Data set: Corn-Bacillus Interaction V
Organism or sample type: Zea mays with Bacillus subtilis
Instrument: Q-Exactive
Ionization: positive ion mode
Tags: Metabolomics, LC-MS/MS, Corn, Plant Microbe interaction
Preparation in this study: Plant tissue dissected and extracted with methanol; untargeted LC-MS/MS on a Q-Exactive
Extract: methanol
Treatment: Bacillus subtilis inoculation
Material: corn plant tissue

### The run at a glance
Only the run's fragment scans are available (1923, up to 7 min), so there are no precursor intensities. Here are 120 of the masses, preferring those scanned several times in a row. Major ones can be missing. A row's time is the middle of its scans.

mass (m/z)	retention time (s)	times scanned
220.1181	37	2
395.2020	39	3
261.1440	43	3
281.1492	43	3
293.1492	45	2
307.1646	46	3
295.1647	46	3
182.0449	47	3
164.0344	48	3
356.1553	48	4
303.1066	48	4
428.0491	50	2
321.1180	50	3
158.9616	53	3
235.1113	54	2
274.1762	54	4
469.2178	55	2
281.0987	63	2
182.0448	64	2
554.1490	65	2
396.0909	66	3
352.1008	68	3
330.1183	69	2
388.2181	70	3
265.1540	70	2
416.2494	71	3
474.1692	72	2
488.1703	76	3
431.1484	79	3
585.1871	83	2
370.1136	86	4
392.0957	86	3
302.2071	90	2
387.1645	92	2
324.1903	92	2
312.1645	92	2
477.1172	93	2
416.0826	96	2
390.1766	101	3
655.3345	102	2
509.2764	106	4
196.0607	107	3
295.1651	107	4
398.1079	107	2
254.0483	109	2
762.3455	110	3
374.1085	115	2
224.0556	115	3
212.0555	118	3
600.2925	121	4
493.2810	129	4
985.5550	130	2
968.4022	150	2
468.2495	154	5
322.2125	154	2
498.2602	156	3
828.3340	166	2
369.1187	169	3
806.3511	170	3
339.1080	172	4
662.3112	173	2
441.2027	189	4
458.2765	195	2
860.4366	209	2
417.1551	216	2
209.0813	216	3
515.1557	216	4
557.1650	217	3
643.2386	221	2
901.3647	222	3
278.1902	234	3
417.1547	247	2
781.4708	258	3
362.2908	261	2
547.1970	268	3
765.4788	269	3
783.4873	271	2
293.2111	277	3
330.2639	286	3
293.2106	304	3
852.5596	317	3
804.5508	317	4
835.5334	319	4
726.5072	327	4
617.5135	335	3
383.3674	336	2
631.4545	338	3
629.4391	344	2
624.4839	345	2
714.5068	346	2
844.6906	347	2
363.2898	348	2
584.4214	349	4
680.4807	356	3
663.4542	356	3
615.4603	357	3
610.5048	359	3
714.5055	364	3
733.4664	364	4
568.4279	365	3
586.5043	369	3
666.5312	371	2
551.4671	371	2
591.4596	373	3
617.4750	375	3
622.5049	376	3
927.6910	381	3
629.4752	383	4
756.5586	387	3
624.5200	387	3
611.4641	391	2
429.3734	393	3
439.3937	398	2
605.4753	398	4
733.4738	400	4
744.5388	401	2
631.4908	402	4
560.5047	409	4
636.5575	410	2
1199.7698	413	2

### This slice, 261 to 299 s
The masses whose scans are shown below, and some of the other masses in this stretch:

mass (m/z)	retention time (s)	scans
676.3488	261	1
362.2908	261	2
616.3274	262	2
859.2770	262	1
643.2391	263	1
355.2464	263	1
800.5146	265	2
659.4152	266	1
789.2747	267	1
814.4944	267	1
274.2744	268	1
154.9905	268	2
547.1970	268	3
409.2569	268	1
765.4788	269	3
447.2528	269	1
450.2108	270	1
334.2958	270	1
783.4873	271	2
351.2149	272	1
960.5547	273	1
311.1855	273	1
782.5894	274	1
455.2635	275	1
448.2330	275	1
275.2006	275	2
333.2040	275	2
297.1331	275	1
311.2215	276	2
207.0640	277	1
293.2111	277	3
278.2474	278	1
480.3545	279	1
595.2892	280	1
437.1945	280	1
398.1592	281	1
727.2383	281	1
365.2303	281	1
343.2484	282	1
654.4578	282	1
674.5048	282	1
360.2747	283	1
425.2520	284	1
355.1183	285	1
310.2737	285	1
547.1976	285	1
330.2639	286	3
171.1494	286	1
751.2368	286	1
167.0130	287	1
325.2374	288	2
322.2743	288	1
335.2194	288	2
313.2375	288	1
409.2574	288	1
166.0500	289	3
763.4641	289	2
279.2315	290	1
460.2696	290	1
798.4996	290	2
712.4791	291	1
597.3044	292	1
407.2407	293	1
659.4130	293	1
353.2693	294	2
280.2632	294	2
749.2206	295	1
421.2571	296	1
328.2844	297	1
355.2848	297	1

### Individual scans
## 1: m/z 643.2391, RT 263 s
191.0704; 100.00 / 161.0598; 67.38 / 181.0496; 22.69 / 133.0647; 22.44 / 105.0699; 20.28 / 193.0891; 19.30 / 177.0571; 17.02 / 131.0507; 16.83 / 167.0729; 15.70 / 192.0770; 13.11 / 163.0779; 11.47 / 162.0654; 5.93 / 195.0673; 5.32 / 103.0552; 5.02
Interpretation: Fragments with one fitting formula: 105.0699 C8H9+, 103.0552 C8H7+. No formula scored well. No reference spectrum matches.

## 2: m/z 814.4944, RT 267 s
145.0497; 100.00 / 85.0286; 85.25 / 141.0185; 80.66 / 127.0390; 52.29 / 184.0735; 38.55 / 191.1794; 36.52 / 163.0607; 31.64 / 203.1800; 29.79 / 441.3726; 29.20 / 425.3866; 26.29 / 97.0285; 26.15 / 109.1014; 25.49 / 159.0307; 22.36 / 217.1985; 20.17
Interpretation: Fragments with one fitting formula: 109.1014 C8H13+, 85.0286 C4H5O2+. No formula scored well. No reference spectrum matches.

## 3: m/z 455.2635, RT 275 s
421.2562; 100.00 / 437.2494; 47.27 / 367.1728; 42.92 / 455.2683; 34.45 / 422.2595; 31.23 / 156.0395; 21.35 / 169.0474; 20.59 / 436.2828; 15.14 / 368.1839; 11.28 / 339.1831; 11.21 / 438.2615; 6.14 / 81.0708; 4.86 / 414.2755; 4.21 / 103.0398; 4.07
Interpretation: Best ion formula, uncertain: C22H40NaO8+.

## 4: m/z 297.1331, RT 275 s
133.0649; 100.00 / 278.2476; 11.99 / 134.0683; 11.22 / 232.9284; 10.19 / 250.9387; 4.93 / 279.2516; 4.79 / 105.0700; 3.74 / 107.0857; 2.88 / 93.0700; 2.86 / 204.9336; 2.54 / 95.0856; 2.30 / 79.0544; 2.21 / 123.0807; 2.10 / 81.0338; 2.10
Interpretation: Best ion formula, uncertain: C15H21O6+. (p = 0.87).
Assigned peaks: 133.0649 C9H9O+

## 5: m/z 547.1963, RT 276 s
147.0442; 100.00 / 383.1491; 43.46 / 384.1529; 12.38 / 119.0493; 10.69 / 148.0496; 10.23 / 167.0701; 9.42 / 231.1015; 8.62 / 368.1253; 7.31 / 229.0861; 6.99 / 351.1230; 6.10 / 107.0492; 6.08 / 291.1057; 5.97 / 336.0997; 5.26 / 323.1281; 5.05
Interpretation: Likely formula C31H30O9 ([M+H]+, ion C31H31O9+). (p = 0.75).
Assigned peaks: 107.0492 C7H7O+; 119.0493 C8H7O+; 147.0442 C9H7O2+; 167.0701 C9H11O3+; 229.0861 C14H13O3+; 231.1015 C14H15O3+; 323.1281 C20H19O4+; 351.1230 C21H19O5+; 383.1491 C22H23O6+

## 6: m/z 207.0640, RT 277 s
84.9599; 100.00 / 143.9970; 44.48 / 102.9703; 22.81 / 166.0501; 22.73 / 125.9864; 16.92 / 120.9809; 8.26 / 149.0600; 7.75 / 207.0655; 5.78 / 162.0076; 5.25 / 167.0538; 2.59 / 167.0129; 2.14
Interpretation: Reads as calcium adduct ion (CaC5H15N2O4+). (p = 0.87)

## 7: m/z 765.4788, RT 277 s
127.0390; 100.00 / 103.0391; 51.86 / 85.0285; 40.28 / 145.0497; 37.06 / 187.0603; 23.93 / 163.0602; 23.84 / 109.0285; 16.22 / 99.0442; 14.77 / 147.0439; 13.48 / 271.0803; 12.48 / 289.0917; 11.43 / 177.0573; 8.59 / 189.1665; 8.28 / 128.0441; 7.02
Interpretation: Likely formula C42H68O12 ([M+H]+, ion C42H69O12+). (p = 0.90).
Assigned peaks: 85.0285 C4H5O2+; 99.0442 C5H7O2+; 103.0391 C4H7O3+; 109.0285 C6H5O2+; 127.0390 C6H7O3+; 145.0497 C6H9O4+; 147.0439 C9H7O2+; 163.0602 C6H11O5+; 187.0603 C8H11O5+; 271.0803 C12H15O7+; 289.0917 C12H17O8+

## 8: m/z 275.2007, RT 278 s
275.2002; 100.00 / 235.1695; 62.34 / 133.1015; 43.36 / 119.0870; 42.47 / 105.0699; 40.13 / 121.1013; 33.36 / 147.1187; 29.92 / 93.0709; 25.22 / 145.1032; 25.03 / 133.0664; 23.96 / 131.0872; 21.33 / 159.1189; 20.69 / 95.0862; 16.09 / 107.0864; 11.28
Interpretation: Likely formula C18H28O3 ([M+H-H2O]+, ion C18H27O2+). This scan alone may not settle the call. (p = 0.78).
Assigned peaks: 93.0709 C7H9+; 95.0862 C7H11+; 105.0699 C8H9+; 107.0864 C8H11+; 121.1013 C9H13+; 133.1015 C10H13+; 235.1695 C15H23O2+ loss of C3H4; 275.2002 precursor

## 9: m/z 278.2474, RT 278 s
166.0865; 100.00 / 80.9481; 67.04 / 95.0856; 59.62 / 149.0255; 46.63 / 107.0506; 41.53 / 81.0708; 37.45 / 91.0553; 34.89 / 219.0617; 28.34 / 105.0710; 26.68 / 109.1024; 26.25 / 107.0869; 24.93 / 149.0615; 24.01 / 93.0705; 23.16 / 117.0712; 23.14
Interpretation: Fragments with one fitting formula: 95.0856 C7H11+, 93.0705 C7H9+, 81.0708 C6H9+. No formula scored well. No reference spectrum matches.

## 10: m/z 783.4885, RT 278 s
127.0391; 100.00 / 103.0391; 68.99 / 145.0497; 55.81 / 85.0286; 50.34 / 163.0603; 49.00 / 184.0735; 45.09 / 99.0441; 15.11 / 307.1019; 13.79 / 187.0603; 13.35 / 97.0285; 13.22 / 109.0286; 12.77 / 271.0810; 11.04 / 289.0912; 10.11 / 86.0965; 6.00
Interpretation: Fragments with one fitting formula: 103.0391 C4H7O3+, 86.0965 C5H12N+, 85.0286 C4H5O2+. No formula scored well. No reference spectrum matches.

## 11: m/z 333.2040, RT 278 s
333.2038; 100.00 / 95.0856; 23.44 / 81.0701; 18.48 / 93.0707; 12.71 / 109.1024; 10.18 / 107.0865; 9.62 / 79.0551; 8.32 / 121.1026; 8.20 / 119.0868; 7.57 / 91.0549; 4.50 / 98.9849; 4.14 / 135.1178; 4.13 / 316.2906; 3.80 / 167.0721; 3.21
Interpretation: Best ion formula, uncertain: C18H30NaO4+. (p = 0.56).
Assigned peaks: 79.0551 C6H7+; 81.0701 C6H9+; 91.0549 C7H7+; 93.0707 C7H9+; 95.0856 C7H11+; 107.0865 C8H11+; 135.1178 C10H15+; 333.2038 precursor

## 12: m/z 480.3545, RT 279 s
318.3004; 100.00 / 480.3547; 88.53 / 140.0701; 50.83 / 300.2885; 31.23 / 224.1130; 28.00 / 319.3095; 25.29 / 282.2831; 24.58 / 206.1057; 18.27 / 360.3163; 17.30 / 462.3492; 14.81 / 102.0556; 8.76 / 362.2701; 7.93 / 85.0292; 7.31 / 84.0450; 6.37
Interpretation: Likely formula C24H49NO8 ([M+H]+, ion C24H50NO8+). This scan alone may not settle the call. (p = 0.87).
Assigned peaks: 84.0450 C4H6NO+; 85.0292 C4H5O2+; 102.0556 C4H8NO2+; 140.0701 C7H10NO2+; 224.1130 C8H18NO6+; 300.2885 C18H38NO2+; 318.3004 C18H40NO3+; 362.2701 C22H36NO3+; 480.3547 precursor

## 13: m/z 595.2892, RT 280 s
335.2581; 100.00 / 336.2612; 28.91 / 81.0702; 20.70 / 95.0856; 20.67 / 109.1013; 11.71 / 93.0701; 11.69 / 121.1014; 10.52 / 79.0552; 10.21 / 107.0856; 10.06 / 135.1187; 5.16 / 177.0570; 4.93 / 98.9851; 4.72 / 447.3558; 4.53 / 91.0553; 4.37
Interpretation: Likely the lipid LPI 18:3 (C27H47O12P, [M+H]+). (p = 0.72).
Assigned peaks: 79.0552 C6H7+; 81.0702 C6H9+; 91.0553 C7H7+; 93.0701 C7H9+; 95.0856 C7H11+; 98.9851 H4O4P+; 107.0856 C8H11+; 109.1013 C8H13+; 121.1014 C9H13+; 335.2581 C21H35O3+

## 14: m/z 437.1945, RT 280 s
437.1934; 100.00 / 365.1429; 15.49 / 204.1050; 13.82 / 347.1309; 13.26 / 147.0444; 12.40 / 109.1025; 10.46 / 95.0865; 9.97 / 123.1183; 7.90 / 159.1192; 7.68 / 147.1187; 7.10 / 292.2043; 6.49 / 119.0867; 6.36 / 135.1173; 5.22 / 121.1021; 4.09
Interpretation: Best ion formula, uncertain: C24H30NaO6+.

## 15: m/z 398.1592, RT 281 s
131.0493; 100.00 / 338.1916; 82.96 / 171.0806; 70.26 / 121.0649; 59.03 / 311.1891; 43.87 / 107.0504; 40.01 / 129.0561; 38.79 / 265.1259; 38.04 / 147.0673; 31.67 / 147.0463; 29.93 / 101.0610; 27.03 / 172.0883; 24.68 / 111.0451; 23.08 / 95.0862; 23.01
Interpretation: Best ion formula, uncertain: C22H24NO6+. (p = 0.55).
Assigned peaks: 95.0862 C7H11+; 111.0451 C6H7O2+; 121.0649 C8H9O+; 131.0493 C9H7O+; 171.0806 C12H11O+; 172.0883 C12H12O+•

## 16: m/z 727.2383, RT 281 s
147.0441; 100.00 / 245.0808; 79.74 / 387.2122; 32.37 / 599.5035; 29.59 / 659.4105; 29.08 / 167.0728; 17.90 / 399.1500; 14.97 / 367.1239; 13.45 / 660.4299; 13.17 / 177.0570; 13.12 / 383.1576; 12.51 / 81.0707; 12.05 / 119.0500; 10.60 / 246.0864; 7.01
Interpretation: Best ion formula, uncertain: C40H39O13+. (p = 0.74).
Assigned peaks: 81.0707 C6H9+; 119.0500 C8H7O+; 147.0441 C9H7O2+; 245.0808 C14H13O4+; 367.1239 C14H23O11+; 387.2122 C30H27+
Chance of each structure for C40H38O13 [M+H]+: 0.10 COc1cc(C2OC(c3cc(OC)c(O)c(OC)c3)C(COC(=O)C=Cc3ccc(O)cc3)C2COC(=O)C=Cc2ccc(O)cc2)cc(C=O)c1O; 0.90 something else

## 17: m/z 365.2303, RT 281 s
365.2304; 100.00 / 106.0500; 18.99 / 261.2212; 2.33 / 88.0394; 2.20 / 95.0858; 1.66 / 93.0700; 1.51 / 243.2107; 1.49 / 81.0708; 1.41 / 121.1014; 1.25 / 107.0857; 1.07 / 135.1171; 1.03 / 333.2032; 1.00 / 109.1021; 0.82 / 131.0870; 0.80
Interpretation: Ion formula C19H34NaO5+; adduct and structure open. This ion alone may not settle the call.

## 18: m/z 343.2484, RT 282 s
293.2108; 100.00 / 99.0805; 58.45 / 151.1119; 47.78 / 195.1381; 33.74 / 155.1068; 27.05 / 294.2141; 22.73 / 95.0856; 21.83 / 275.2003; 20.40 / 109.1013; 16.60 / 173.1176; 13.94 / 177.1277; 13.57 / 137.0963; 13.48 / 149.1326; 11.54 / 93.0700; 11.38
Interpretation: A weak lead: FA 18:2;O3 methyl ester, C19H34O5, [M+H]+. (p = 0.51).
Assigned peaks: 93.0700 C7H9+; 95.0856 C7H11+; 99.0805 C6H11O+; 109.1013 C8H13+; 137.0963 C9H13O+; 149.1326 C11H17+; 151.1119 C10H15O+; 155.1068 C9H15O2+; 173.1176 C9H17O3+; 177.1277 C12H17O+; 195.1381 C12H19O2+; 275.2003 C18H27O2+; 293.2108 C18H29O3+

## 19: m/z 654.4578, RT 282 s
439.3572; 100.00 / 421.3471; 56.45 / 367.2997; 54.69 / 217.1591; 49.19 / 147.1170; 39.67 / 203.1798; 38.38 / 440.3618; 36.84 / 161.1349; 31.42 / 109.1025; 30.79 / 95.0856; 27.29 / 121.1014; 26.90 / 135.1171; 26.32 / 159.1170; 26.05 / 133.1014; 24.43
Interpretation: Likely formula C36H60O9 ([M+NH4]+, ion C36H64NO9+). (p = 0.98).
Assigned peaks: 95.0856 C7H11+; 121.1014 C9H13+; 133.1014 C10H13+; 135.1171 C10H15+; 147.1170 C11H15+; 159.1170 C12H15+; 203.1798 C15H23+; 217.1591 C15H21O+

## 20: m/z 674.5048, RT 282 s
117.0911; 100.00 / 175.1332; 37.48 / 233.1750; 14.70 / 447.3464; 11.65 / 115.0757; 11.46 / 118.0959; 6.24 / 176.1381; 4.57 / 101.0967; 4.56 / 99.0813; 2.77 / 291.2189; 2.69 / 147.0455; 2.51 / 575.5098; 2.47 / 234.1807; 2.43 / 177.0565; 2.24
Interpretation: [M+NH4]+ of C33H68O12; best candidate, uncertain: PPG (11), CC(O)COC(C)COC(C)COC(C)COC(C)COC(C)COC(C)COC(C)COC(C)COC(C)COC(C)CO. (p = 0.70). Class: Organooxygen compounds.
Assigned peaks: 101.0967 C6H13O+; 115.0757 C6H11O2+; 117.0911 C6H13O2+; 175.1332 C9H19O3+; 233.1750 C12H25O4+
Chance of each structure for C33H68O12 [M+NH4]+: 0.70 PPG (11), CC(O)COC(C)COC(C)COC(C)COC(C)COC(C)COC(C)COC(C)COC(C)COC(C)COC(C)CO; 0.30 something else

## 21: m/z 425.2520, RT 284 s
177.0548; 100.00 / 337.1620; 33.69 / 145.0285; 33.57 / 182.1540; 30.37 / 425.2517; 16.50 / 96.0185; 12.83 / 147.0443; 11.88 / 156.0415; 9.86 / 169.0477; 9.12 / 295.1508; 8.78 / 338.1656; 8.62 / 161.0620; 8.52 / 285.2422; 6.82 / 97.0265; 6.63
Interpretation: Likely formula C21H38O7 ([M+Na]+, ion C21H38NaO7+). This scan alone may not settle the call. (p = 0.80).
Assigned peaks: 97.0265 C3H6NaO2+; 145.0285 C9H5O2+; 147.0443 C9H7O2+; 169.0477 C6H10NaO4+; 177.0548 C10H9O3+; 285.2422 C17H33O3+; 295.1508 C14H24NaO5+; 337.1620 C16H26NaO6+ loss of C5H12O; 425.2517 precursor

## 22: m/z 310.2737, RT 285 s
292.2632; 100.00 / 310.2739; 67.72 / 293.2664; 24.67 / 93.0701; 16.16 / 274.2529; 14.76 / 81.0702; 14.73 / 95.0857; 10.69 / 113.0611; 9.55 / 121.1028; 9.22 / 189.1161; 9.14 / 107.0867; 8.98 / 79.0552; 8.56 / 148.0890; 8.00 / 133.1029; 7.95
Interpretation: Best ion formula, uncertain: C19H36NO2+. This ion alone may not settle the call. (p = 0.74).
Assigned peaks: 79.0552 C6H7+; 81.0702 C6H9+; 93.0701 C7H9+; 95.0857 C7H11+; 274.2529 C19H32N+ loss of 2 H2O; 292.2632 C19H34NO+ loss of H2O; 310.2739 precursor

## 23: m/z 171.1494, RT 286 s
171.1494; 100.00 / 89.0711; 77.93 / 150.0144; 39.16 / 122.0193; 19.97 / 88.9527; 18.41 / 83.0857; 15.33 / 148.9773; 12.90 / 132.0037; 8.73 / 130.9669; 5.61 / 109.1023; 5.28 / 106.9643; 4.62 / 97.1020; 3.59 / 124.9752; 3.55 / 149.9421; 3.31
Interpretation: Best ion formula, uncertain: C9H19N2O+. This scan alone may not settle the call.

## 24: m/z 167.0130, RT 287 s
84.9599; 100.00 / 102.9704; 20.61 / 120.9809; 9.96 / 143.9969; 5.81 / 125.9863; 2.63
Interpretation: Likely inorganic or metal-containing ion. (p = 0.80)

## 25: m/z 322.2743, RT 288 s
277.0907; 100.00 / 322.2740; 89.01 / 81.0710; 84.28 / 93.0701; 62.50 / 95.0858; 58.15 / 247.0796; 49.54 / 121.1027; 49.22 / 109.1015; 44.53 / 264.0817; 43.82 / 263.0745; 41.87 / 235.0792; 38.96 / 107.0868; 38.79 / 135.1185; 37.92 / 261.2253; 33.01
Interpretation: Ion formula C20H36NO2+; adduct and structure open. Some main peaks are unassigned, so the spectrum may be mixed.

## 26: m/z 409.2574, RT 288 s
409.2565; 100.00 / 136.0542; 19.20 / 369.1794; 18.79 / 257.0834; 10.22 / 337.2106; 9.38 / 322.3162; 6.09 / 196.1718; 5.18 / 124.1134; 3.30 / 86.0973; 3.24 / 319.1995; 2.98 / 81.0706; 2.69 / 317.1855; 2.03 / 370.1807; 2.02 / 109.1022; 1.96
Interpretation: Fragments with one fitting formula: 109.1022 C8H13+, 86.0973 C5H12N+, 81.0706 C6H9+. No formula scored well. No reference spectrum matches.

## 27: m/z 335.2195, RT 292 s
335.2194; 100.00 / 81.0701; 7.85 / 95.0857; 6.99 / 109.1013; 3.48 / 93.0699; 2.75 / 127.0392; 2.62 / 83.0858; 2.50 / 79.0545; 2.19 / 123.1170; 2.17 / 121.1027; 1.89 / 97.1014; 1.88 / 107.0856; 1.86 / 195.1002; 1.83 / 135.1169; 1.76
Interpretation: Likely formula C18H32O4 ([M+Na]+, ion C18H32NaO4+). (p = 0.88).
Assigned peaks: 79.0545 C6H7+; 81.0701 C6H9+; 83.0858 C6H11+; 93.0699 C7H9+; 95.0857 C7H11+; 97.1014 C7H13+; 107.0856 C8H11+; 109.1013 C8H13+; 123.1170 C9H15+; 127.0392 C6H7O3+; 135.1169 C10H15+; 195.1002 C9H16NaO3+; 335.2194 precursor

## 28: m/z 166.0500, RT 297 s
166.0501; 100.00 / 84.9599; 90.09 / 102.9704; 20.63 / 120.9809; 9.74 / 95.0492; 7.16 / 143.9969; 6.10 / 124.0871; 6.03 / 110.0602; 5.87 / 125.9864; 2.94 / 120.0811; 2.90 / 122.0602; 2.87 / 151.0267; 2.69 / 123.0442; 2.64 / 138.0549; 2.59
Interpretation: Reads as calcium adduct ion (CaC2H12N3O3+). (p = 0.59)

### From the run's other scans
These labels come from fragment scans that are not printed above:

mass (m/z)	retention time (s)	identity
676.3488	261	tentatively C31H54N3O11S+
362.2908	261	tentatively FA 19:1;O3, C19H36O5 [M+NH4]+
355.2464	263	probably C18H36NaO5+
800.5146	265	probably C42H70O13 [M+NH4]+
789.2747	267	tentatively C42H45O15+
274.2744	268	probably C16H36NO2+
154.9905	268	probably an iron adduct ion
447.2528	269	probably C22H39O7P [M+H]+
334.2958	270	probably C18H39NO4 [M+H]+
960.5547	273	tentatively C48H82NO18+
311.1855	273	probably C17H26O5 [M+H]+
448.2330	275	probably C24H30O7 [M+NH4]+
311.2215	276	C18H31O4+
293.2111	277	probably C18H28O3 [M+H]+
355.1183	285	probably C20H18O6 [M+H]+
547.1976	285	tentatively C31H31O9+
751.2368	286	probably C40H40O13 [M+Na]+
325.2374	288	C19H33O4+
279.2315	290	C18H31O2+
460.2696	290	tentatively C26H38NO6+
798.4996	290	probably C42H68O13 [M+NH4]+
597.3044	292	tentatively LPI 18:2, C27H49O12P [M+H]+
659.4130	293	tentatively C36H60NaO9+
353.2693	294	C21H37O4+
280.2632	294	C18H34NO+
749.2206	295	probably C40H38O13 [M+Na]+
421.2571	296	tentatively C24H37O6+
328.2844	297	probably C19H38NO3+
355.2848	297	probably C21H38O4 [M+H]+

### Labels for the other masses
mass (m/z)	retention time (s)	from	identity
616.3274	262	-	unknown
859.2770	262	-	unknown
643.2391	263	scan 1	unknown
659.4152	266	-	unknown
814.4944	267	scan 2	unknown
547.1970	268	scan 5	probably C31H30O9 [M+H]+
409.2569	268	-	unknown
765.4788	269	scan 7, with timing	probably [M+H-H2O]+ of the molecule that gives 800.5146 (C42H70O13)
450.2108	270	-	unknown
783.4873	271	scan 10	unknown
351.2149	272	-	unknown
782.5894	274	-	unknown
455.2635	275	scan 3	tentatively C22H40NaO8+
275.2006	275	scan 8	probably C18H28O3 [M+H-H2O]+
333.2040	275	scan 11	tentatively C18H30NaO4+
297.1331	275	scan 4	tentatively C15H21O6+
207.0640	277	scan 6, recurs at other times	probably a calcium adduct ion (perhaps background, or a peak's tail)
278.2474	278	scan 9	unknown
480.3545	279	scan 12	probably C24H49NO8 [M+H]+
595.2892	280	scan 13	likely LPI 18:3, C27H47O12P [M+H]+
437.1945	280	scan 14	tentatively C24H30NaO6+
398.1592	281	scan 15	tentatively C22H24NO6+
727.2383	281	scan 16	tentatively C40H39O13+
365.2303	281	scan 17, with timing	probably [M+Na]+ of the molecule that gives 343.2484 (tentatively FA 18:2;O3 methyl ester)
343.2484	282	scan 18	tentatively FA 18:2;O3 methyl ester, C19H34O5 [M+H]+
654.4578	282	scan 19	probably C36H60O9 [M+NH4]+
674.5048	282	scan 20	tentatively PPG (11), C33H68O12 [M+NH4]+, usually a lab contaminant
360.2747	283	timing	probably [M+NH4]+ of the molecule that gives 343.2484 (tentatively FA 18:2;O3 methyl ester)
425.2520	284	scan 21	probably C21H38O7 [M+Na]+
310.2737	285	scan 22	tentatively C19H36NO2+
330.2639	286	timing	probably [M+NH4]+ of the molecule that gives 335.2194 (C18H32O4)
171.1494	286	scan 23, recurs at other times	tentatively C9H19N2O+ (perhaps background, or a peak's tail)
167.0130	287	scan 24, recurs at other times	probably an inorganic or metal-containing ion (perhaps background, or a peak's tail)
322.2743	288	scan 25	probably C20H36NO2+ (the spectrum may be mixed)
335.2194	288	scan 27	probably C18H32O4 [M+Na]+
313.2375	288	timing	probably [M+H]+ of the molecule that gives 335.2194 (C18H32O4)
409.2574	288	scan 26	unknown
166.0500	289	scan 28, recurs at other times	probably a calcium adduct ion (perhaps background, or a peak's tail)
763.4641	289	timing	probably [M+H-H2O]+ of the molecule that gives 798.4996 (C42H68O13)
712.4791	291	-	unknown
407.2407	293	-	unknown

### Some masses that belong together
- At 265 s, 2 masses probably come from one molecule, C42H70O13: 800.5146 [M+NH4]+ and 765.4788 [M+H-H2O]+.
- At 282 s, 3 masses probably come from one molecule, tentatively FA 18:2;O3 methyl ester (C19H34O5): 343.2484 [M+H]+, 365.2303 [M+Na]+ and 360.2747 [M+NH4]+.
- At 288 s, 3 masses probably come from one molecule, C18H32O4: 335.2194 [M+Na]+, 313.2375 [M+H]+ and 330.2639 [M+NH4]+.
- At 290 s, 2 masses probably come from one molecule, C42H68O13: 798.4996 [M+NH4]+ and 763.4641 [M+H-H2O]+.